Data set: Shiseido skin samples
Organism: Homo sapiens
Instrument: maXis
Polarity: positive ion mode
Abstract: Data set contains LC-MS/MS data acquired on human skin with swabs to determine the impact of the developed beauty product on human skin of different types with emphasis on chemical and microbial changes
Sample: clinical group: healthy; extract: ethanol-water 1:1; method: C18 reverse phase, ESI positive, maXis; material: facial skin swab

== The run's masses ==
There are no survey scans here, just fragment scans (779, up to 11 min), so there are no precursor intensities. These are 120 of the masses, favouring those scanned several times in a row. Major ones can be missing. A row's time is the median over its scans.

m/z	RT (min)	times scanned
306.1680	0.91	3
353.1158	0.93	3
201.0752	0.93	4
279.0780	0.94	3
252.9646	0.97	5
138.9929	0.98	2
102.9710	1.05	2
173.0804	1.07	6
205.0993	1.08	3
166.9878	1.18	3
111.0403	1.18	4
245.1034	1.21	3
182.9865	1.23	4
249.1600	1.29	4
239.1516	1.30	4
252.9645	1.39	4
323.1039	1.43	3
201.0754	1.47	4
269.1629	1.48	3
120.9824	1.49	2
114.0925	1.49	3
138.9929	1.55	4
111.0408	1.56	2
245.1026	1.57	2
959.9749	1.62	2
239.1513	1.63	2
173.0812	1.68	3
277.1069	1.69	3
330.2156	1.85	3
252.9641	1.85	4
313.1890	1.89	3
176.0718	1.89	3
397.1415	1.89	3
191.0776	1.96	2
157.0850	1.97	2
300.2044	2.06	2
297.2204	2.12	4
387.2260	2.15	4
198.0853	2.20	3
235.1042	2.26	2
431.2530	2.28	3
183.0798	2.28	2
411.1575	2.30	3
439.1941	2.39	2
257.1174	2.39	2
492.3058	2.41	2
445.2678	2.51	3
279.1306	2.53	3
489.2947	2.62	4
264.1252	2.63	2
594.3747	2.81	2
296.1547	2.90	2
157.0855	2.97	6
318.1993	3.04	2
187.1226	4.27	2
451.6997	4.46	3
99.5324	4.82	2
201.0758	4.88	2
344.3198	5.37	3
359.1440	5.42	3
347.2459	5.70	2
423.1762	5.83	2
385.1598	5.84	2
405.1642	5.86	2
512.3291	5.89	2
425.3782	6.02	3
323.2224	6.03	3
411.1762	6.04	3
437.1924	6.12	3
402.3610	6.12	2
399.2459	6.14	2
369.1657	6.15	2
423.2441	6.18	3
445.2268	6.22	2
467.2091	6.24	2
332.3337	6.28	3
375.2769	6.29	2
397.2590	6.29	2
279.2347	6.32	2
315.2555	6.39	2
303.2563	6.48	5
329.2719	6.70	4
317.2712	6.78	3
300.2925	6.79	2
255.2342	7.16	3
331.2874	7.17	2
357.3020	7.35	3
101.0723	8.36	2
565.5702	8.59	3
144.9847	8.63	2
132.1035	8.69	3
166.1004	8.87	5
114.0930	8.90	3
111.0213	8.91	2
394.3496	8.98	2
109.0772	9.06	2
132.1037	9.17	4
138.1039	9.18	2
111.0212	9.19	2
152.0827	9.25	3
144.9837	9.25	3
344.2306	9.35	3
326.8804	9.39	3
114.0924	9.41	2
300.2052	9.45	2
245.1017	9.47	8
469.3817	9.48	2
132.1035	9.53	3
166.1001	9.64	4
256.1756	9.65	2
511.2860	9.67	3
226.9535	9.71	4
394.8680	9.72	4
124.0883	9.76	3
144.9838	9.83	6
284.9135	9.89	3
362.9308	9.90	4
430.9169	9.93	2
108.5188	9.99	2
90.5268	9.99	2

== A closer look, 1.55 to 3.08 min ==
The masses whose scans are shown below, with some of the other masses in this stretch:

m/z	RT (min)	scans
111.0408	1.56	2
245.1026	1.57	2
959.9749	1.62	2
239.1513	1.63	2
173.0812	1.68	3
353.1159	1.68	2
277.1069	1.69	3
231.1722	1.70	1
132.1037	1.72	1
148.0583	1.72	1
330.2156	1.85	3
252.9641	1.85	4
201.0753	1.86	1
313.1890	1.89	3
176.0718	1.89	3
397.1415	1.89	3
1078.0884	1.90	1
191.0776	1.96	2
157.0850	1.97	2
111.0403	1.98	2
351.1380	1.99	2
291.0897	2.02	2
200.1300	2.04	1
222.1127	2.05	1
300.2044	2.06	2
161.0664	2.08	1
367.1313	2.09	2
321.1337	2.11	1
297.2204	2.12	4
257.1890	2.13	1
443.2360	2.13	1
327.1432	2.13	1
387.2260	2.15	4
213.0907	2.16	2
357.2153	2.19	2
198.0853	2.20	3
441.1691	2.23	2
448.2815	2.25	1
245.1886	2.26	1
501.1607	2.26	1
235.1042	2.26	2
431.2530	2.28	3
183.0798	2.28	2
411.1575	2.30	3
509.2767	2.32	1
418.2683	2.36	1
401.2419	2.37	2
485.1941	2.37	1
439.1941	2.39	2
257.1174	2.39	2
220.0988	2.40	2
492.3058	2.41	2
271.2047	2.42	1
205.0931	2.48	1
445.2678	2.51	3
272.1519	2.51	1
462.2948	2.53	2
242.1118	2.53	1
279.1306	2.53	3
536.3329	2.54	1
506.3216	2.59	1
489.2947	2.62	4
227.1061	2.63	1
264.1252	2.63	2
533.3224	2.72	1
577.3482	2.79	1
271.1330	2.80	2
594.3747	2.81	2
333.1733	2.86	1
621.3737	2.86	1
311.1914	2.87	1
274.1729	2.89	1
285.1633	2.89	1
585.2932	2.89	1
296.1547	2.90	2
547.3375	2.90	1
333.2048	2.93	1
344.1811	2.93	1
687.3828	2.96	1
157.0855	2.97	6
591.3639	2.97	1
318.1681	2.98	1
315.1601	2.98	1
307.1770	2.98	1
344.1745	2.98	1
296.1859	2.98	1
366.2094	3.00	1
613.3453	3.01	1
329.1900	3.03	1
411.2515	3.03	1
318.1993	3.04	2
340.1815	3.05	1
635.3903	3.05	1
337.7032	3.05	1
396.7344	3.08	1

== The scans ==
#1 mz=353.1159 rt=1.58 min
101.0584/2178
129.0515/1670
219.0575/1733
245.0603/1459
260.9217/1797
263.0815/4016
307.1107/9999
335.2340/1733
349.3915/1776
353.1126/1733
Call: Ion formula probably C19H17N2O5+. A better scan would help confirm this. (p = 0.64).
Peak assignments: 353.1126 C19H17N2O5+ precursor; 307.1107 C18H15N2O3+; 263.0815 C16H11N2O2+; 245.0603 C17H9O2+; 101.0584 C5H9O2+

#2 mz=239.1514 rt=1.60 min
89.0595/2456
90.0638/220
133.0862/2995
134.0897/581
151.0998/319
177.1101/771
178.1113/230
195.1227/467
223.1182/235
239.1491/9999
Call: [M+H]+ of C10H22O6, probably pentaethylene glycol, OCCOCCOCCOCCOCCO. A better scan would help confirm this. (p = 0.73).
Structure candidates for C10H22O6 [M+H]+, most likely first: pentaethylene glycol, OCCOCCOCCOCCOCCO: 0.73; none of these: 0.27
Peak assignments: 239.1491 C10H23O6+ precursor; 223.1182 C9H19O6+; 195.1227 C8H19O5+; 133.0862 C6H13O3+ (*CCOCCOCCO); 89.0595 C4H9O2+ (*CCOCCO)

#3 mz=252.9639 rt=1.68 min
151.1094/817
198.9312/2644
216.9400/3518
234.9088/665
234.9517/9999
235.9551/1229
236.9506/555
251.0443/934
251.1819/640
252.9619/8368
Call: Likely inorganic or metal-containing ion. (p = 0.80)

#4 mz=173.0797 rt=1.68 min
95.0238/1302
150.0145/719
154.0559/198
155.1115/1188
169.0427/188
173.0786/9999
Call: Ion formula probably C6H14NaO4+. Another ion of the same compound would help confirm this.

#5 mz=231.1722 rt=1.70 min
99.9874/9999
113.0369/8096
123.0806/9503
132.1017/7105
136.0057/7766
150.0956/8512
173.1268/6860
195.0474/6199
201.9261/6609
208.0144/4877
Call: Ion formula probably C11H23N2O3+. A better scan would help confirm this.

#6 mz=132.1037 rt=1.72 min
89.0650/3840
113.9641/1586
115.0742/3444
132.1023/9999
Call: Ion formula probably C6H14NO2+. A better scan would help confirm this.

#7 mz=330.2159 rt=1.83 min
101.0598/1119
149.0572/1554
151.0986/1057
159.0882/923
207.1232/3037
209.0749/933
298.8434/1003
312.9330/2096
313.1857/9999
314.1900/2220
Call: No annotation.

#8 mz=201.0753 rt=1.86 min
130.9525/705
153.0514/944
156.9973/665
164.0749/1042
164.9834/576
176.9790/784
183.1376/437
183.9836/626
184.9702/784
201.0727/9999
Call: Likely inorganic or metal-containing ion. A better scan would help confirm this. (p = 0.78)

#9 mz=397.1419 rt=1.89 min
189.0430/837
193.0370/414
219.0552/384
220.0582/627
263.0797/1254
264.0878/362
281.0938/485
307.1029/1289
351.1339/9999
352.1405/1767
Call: Candidate ion formulas, none certain: C21H21N2O6+, score 0.55. Top candidate: [M+H]+ of C21H20N2O6. If C21H21N2O6+: assigned ions: 351.1339 C20H19N2O4+, 281.0938 C16H13N2O3+, 263.0797 C16H11N2O2+, 220.0582 C11H10NO4+. Mass differences fit CH2O2 to 351.1339.

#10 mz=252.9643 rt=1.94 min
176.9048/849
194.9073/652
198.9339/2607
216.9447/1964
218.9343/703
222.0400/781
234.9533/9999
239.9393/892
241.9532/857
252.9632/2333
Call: Likely inorganic or metal-containing ion. (p = 0.80)

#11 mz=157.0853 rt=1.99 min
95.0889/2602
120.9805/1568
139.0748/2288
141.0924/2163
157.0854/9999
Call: Ion formula probably C8H13O3+. A better scan would help confirm this.

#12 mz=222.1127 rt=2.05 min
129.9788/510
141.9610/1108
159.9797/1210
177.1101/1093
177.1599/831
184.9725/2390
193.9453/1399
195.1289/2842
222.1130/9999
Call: Ion formula probably C10H17NNaO3+. Another ion of the same compound would help confirm this. Some main peaks are unassigned, so the spectrum may be mixed.

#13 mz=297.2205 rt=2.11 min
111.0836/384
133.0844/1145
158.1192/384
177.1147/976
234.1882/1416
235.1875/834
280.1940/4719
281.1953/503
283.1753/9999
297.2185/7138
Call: Ion formula probably C16H29N2O3+. A better scan would help confirm this.

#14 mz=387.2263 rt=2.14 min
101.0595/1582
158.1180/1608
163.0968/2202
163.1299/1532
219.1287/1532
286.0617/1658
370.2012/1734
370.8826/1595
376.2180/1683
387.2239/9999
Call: Mass differences fit NH3 to 370.2012.

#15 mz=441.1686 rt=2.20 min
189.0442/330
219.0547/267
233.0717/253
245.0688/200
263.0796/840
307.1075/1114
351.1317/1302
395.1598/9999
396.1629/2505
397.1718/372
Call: Candidate ion formulas, none certain: C20H29N2O7S+, score 0.25. Mass differences fit CH2O2 to 395.1598.

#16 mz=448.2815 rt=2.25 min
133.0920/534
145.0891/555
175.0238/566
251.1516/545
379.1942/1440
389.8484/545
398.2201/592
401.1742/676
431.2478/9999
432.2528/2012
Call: Candidate ion formulas, none certain: C22H43NO6P+, score 0.16.

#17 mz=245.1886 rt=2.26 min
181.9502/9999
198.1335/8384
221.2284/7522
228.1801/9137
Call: The ion is C12H25N2O3+. A better scan would help confirm this.

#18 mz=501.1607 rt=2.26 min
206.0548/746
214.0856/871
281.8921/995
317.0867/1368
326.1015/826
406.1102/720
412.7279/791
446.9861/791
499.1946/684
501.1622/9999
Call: The ion is C20H30NaO13+. Another ion of the same compound would help confirm this.

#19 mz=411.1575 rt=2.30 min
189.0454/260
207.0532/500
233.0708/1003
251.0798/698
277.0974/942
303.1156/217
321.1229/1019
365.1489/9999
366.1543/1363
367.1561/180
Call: Candidate ion formulas, none certain: C22H23N2O6+, score 0.62. Top candidate: [M+H]+ of C22H22N2O6. If C22H23N2O6+: peaks explained: 365.1489 C21H21N2O4+, 321.1229 C19H17N2O3+, 277.0974 C17H13N2O2+, 251.0798 C15H11N2O2+, 233.0708 C15H9N2O+. Mass differences fit CH2O2 to 365.1489.

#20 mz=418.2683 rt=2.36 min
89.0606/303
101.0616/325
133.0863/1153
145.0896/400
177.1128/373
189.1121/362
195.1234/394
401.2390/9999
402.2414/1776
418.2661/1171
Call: Ion C17H40NO10+, likely [M+NH4]+ of C17H36O10; structure open. (p = 0.86).
Structure candidates for C17H36O10 [M+NH4]+, most likely first: OCCOCCOCCOCCOCC(O)COCCOCCOCCO (in silico): 0.06; OCCOCCOCCOCCOCCOCC(O)COCCOCCO (in silico): 0.05; none of these: 0.89
Peak assignments: 418.2661 C17H40NO10+ precursor; 401.2390 C17H37O10+; 133.0863 C6H13O3+

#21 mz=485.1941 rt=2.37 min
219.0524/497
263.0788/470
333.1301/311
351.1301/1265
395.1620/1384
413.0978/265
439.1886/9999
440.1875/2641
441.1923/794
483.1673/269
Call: Candidate ion formulas, none certain: C25H29N2O8+, score 0.27; C22H33N2O8S+, score 0.11. Mass differences fit CH2O2 to 439.1886.

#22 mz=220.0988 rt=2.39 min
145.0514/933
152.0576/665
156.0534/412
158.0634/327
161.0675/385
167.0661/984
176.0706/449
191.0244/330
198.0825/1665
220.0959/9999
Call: Ion formula probably C12H14NO3+. A better scan would help confirm this.

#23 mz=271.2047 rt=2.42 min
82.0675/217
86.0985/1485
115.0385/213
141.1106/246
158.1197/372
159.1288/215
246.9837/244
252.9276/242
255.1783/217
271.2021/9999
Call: Ion formula probably C14H27N2O3+. A better scan would help confirm this.

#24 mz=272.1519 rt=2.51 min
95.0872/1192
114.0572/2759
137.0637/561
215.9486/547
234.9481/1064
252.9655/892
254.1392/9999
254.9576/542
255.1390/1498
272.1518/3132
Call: Candidate ion formulas, none certain: C13H22NO5+, score 0.27. Mass differences fit H2O to 254.1392. Low-mass fragments fit 95.0872 C7H11+.

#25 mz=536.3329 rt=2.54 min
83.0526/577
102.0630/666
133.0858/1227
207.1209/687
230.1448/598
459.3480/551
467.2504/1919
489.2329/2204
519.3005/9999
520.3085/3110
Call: Candidate ion formulas, none certain: C26H51NO8P+, score 0.14.

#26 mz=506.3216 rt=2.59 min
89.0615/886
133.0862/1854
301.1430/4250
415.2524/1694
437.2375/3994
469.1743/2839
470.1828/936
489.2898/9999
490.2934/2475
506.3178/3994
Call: The ion is C21H48NO12+. A better scan would help confirm this.

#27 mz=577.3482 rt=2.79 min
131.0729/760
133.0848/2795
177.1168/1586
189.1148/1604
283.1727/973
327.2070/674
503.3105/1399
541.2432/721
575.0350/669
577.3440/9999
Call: Ion formula probably C25H53O14+. A better scan would help confirm this.

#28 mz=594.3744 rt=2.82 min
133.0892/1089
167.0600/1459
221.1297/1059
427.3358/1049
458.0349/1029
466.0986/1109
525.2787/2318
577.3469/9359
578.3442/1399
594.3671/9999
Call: Ion C25H56NO14+, likely [M+NH4]+ of C25H52O14; structure open. A better scan would help confirm this. (p = 0.81).
Peak assignments: 594.3671 C25H56NO14+ precursor; 578.3442 C24H52NO14+; 577.3469 C25H53O14+

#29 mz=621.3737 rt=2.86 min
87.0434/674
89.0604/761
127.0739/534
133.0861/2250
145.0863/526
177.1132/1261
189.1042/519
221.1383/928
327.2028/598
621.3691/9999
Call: Low-mass fragments fit 89.0604 C4H9O2+, 87.0434 C4H7O2+.

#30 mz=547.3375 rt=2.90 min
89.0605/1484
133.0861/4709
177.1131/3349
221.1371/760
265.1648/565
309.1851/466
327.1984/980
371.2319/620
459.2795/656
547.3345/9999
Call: [M+H]+ of C24H50O13, probably dodecaethylene glycol, OCCOCCOCCOCCOCCOCCOCCOCCOCCOCCOCCOCCO. (p = 0.82).
Structure candidates for C24H50O13 [M+H]+, most likely first: dodecaethylene glycol, OCCOCCOCCOCCOCCOCCOCCOCCOCCOCCOCCOCCO: 0.82; none of these: 0.18
Peak assignments: 547.3345 C24H51O13+ precursor; 459.2795 C20H43O11+ (*OCCOCCOCCOCCOCCOCCOCCOCCOCCOCCO); 371.2319 C16H35O9+ (*OCCOCCOCCOCCOCCOCCOCCOCCO); 327.1984 C14H31O8+ (*OCCOCCOCCOCCOCCOCCOCCO); 265.1648 C12H25O6+ (*CCOCCOCCOCCOCCOCCO); 221.1371 C10H21O5+ (*CCOCCOCCOCCOCCO); 177.1131 C8H17O4+ (*CCOCCOCCOCCO); 133.0861 C6H13O3+ (*CCOCCOCCO); 89.0605 C4H9O2+ (*CCOCCO)

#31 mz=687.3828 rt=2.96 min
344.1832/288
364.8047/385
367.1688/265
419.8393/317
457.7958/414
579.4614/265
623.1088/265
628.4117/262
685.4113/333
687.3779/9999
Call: Ion formula probably C29H60NaO16+. Another ion of the same compound would help confirm this.

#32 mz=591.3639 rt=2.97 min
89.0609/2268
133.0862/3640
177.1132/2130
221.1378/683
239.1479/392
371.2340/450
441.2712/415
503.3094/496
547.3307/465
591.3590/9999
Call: [M+H]+ of C26H54O14, probably HO-PEG13-OH, OCCOCCOCCOCCOCCOCCOCCOCCOCCOCCOCCOCCOCCO. (p = 0.89). Class: Organooxygen compounds.
Structure candidates for C26H54O14 [M+H]+, most likely first: HO-PEG13-OH, OCCOCCOCCOCCOCCOCCOCCOCCOCCOCCOCCOCCOCCO: 0.89; none of these: 0.11
Peak assignments: 591.3590 C26H55O14+ precursor; 547.3307 C24H51O13+; 503.3094 C22H47O12+ (*OCCOCCOCCOCCOCCOCCOCCOCCOCCOCCOCCO); 441.2712 C20H41O10+ (*CCOCCOCCOCCOCCOCCOCCOCCOCCOCCO); 239.1479 C10H23O6+ (*OCCOCCOCCOCCOCCO); 221.1378 C10H21O5+ (*CCOCCOCCOCCOCCO); 177.1132 C8H17O4+ (*CCOCCOCCOCCO); 133.0862 C6H13O3+ (*CCOCCOCCO); 89.0609 C4H9O2+ (*CCOCCO)

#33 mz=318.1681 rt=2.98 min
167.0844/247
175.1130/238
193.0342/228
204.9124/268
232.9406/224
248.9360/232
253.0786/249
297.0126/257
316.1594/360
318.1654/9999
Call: Ion formula probably C16H25NNaO4+. Another ion of the same compound would help confirm this.

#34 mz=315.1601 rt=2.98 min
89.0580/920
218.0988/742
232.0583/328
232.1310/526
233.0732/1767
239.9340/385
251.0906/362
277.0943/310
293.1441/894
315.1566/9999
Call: Low-mass fragments fit 89.0580 C4H9O2+.

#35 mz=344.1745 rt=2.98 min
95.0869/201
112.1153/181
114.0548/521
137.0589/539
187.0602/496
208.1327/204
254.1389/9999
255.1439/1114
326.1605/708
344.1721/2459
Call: Candidate ion formulas, none certain: C15H27N3O4P+, score 0.51. Top candidate: [M+H]+ of C15H26N3O4P.

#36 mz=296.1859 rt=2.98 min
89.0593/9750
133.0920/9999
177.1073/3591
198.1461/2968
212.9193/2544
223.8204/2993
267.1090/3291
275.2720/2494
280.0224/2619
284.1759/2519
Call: Ion formula probably C16H26NO4+. Some main peaks are unassigned, so the spectrum may be mixed.

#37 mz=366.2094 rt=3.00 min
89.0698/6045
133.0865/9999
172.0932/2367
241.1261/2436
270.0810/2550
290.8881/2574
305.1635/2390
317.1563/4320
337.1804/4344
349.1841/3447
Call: Mass differences fit NH3 to 349.1841. Low-mass fragments fit 89.0698 C3H9N2O+.

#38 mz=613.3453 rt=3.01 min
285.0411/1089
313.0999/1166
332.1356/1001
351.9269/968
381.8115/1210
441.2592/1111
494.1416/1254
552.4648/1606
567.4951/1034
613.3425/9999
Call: Appears at about the same time as scan 32, and the two masses fit one molecule, C26H54O14, as [M+H]+ there and [M+Na]+ here. That would make the ion C26H54NaO14+.

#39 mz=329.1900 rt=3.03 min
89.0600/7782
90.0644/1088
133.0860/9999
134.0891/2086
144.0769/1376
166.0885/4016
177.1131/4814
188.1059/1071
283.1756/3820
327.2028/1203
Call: Ion formula probably C19H25N2O3+. A better scan would help confirm this. (p = 0.67).
Peak assignments: 188.1059 C12H14NO+

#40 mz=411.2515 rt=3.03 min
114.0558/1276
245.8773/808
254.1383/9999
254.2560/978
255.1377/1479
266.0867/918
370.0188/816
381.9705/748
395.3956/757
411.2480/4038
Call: Ion C21H35N2O6+, likely [M+H]+ of C21H34N2O6; structure open. A better scan would help confirm this. (p = 0.87).
Structure candidates for C21H34N2O6 [M+H]+, most likely first: O=C(CCCC(=O)NCC1CCC(C(=O)O)CC1)NCC1CCC(C(=O)O)CC1 (in silico): 0.12; none of these: 0.88
Peak assignments: 411.2480 C21H35N2O6+ precursor; 254.1383 C13H20NO4+; 114.0558 C5H8NO2+

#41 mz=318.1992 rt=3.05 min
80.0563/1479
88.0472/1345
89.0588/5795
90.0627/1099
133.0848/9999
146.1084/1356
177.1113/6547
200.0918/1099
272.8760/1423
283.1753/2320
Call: Low-mass fragments fit 89.0588 C4H9O2+.

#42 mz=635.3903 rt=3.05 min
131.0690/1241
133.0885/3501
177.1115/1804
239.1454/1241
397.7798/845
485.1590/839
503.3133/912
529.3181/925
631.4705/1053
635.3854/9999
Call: Ion formula probably C28H59O15+.

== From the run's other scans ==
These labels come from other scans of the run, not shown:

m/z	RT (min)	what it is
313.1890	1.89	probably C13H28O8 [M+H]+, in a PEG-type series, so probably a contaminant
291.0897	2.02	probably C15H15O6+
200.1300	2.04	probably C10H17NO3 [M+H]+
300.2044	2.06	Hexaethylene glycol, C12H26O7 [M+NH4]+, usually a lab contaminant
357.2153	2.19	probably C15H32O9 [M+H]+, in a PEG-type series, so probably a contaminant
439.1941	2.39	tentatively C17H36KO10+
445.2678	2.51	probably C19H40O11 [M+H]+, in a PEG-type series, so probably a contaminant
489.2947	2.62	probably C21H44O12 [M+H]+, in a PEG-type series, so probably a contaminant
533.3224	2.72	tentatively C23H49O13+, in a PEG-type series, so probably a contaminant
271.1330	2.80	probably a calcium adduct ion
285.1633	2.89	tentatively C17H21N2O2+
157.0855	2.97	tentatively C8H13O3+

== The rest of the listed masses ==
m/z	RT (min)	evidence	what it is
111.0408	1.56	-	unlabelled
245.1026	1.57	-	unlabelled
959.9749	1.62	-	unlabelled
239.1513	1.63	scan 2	likely pentaethylene glycol, C10H22O6 [M+H]+, usually a lab contaminant
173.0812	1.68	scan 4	tentatively C6H14NaO4+
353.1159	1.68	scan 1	tentatively C19H17N2O5+
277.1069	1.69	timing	probably [M+K]+ of the molecule that gives 239.1513 (likely pentaethylene glycol), usually a lab contaminant
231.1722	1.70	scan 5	tentatively C11H23N2O3+
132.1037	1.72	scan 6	tentatively C6H14NO2+
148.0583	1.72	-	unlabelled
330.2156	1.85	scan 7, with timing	probably [M+NH4]+ of the molecule that gives 313.1890 (C13H28O8), in a PEG-type series, so probably a contaminant
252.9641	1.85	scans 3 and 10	probably an inorganic or metal-containing ion
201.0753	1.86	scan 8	probably an inorganic or metal-containing ion
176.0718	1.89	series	likely a PEG-type polymer or detergent, in a series with steps of C2H4O
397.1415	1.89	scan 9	unlabelled
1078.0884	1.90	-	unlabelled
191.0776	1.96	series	likely a PEG-type polymer or detergent, in a series with steps of C2H4O
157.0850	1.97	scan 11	tentatively C8H13O3+
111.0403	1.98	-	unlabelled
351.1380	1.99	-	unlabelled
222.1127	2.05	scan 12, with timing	probably [M+Na]+ of the molecule that gives 200.1300 (C10H17NO3)
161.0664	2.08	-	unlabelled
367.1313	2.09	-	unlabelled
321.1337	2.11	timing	probably [M+K]+ of the molecule that gives 300.2044 (Hexaethylene glycol), usually a lab contaminant
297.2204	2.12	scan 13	tentatively C16H29N2O3+
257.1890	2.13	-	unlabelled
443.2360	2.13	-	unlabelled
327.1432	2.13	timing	probably [M+2Na-H]+ of the molecule that gives 300.2044 (Hexaethylene glycol), usually a lab contaminant
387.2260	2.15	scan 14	unlabelled
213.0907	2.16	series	likely a PEG-type polymer or detergent, in a series with steps of C2H4O
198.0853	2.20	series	likely a PEG-type polymer or detergent, in a series with steps of C2H4O
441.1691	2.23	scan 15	unlabelled
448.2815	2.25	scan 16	unlabelled
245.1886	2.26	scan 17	probably C12H25N2O3+
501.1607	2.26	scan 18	probably C20H30NaO13+
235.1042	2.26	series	likely a PEG-type polymer or detergent, in a series with steps of C2H4O
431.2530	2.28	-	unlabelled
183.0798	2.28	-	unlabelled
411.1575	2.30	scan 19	unlabelled
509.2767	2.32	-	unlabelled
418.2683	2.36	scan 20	probably C17H36O10 [M+NH4]+
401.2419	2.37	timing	probably [M+H]+ of the molecule that gives 418.2683 (C17H36O10)
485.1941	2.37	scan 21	unlabelled
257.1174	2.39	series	likely a PEG-type polymer or detergent, in a series with steps of C2H4O
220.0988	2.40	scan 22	tentatively C12H14NO3+, in a PEG-type series, so probably a contaminant
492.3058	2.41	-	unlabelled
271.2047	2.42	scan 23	tentatively C14H27N2O3+
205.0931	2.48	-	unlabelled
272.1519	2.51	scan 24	unlabelled
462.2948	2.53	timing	probably [M+NH4]+ of the molecule that gives 445.2678 (C19H40O11), in a PEG-type series, so probably a contaminant
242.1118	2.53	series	likely a PEG-type polymer or detergent, in a series with steps of C2H4O
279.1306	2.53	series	likely a PEG-type polymer or detergent, in a series with steps of C2H4O
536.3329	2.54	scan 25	unlabelled
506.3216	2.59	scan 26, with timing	probably [M+NH4]+ of the molecule that gives 489.2947 (C21H44O12), in a PEG-type series, so probably a contaminant
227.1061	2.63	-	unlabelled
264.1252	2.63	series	likely a PEG-type polymer or detergent, in a series with steps of C2H4O
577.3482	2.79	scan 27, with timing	probably [M+H]+ of the molecule that gives 594.3747 (C25H52O14)
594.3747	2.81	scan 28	probably C25H52O14 [M+NH4]+
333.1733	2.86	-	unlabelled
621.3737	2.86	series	likely a PEG-type polymer or detergent, in a series with steps of C2H4O
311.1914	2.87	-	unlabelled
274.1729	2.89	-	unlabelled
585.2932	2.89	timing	probably [M+K]+ of the molecule that gives 547.3375 (likely dodecaethylene glycol), usually a lab contaminant
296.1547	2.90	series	likely a PEG-type polymer or detergent, in a series with steps of C2H4O
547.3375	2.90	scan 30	likely dodecaethylene glycol, C24H50O13 [M+H]+, usually a lab contaminant
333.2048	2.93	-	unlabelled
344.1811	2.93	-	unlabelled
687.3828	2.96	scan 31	tentatively C29H60NaO16+
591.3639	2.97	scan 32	likely HO-PEG13-OH, C26H54O14 [M+H]+, usually a lab contaminant
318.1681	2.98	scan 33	tentatively C16H25NNaO4+, in a PEG-type series, so probably a contaminant
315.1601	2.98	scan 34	unlabelled
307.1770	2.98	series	likely a PEG-type polymer or detergent, in a series with steps of C2H4O
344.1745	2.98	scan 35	unlabelled
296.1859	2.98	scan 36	tentatively C16H26NO4+ (the spectrum may be mixed)
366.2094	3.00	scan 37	unlabelled
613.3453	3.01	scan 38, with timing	probably [M+Na]+ of the molecule that gives 591.3639 (likely HO-PEG13-OH), usually a lab contaminant
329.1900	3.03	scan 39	tentatively C19H25N2O3+
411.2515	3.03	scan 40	probably C21H34N2O6 [M+H]+
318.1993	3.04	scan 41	unlabelled
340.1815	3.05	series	likely a PEG-type polymer or detergent, in a series with steps of C2H4O
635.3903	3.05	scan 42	tentatively C28H59O15+
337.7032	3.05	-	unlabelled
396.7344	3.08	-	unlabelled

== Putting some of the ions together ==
- At 1.63 min, 2 masses probably come from one molecule, likely pentaethylene glycol (C10H22O6), usually a lab contaminant: 239.1513 [M+H]+ and 277.1069 [M+K]+.
- At 1.89 min, 2 masses probably come from one molecule, C13H28O8, in a PEG-type series, so probably a contaminant: 313.1890 [M+H]+ and 330.2156 [M+NH4]+.
- At 2.04 min, 2 masses probably come from one molecule, C10H17NO3: 200.1300 [M+H]+ and 222.1127 [M+Na]+.
- At 2.06 min, 3 masses probably come from one molecule, Hexaethylene glycol (C12H26O7), usually a lab contaminant: 300.2044 [M+NH4]+, 321.1337 [M+K]+ and 327.1432 [M+2Na-H]+.
- At 2.36 min, 2 masses probably come from one molecule, C17H36O10: 418.2683 [M+NH4]+ and 401.2419 [M+H]+.
- At 2.51 min, 2 masses probably come from one molecule, C19H40O11, in a PEG-type series, so probably a contaminant: 445.2678 [M+H]+ and 462.2948 [M+NH4]+.
- At 2.62 min, 2 masses probably come from one molecule, C21H44O12, in a PEG-type series, so probably a contaminant: 489.2947 [M+H]+ and 506.3216 [M+NH4]+.
- At 2.81 min, 2 masses probably come from one molecule, C25H52O14: 594.3747 [M+NH4]+ and 577.3482 [M+H]+.
- At 2.90 min, 2 masses probably come from one molecule, likely dodecaethylene glycol (C24H50O13), usually a lab contaminant: 547.3375 [M+H]+ and 585.2932 [M+K]+.
- At 2.97 min, 2 masses probably come from one molecule, likely HO-PEG13-OH (C26H54O14), usually a lab contaminant: 591.3639 [M+H]+ and 613.3453 [M+Na]+.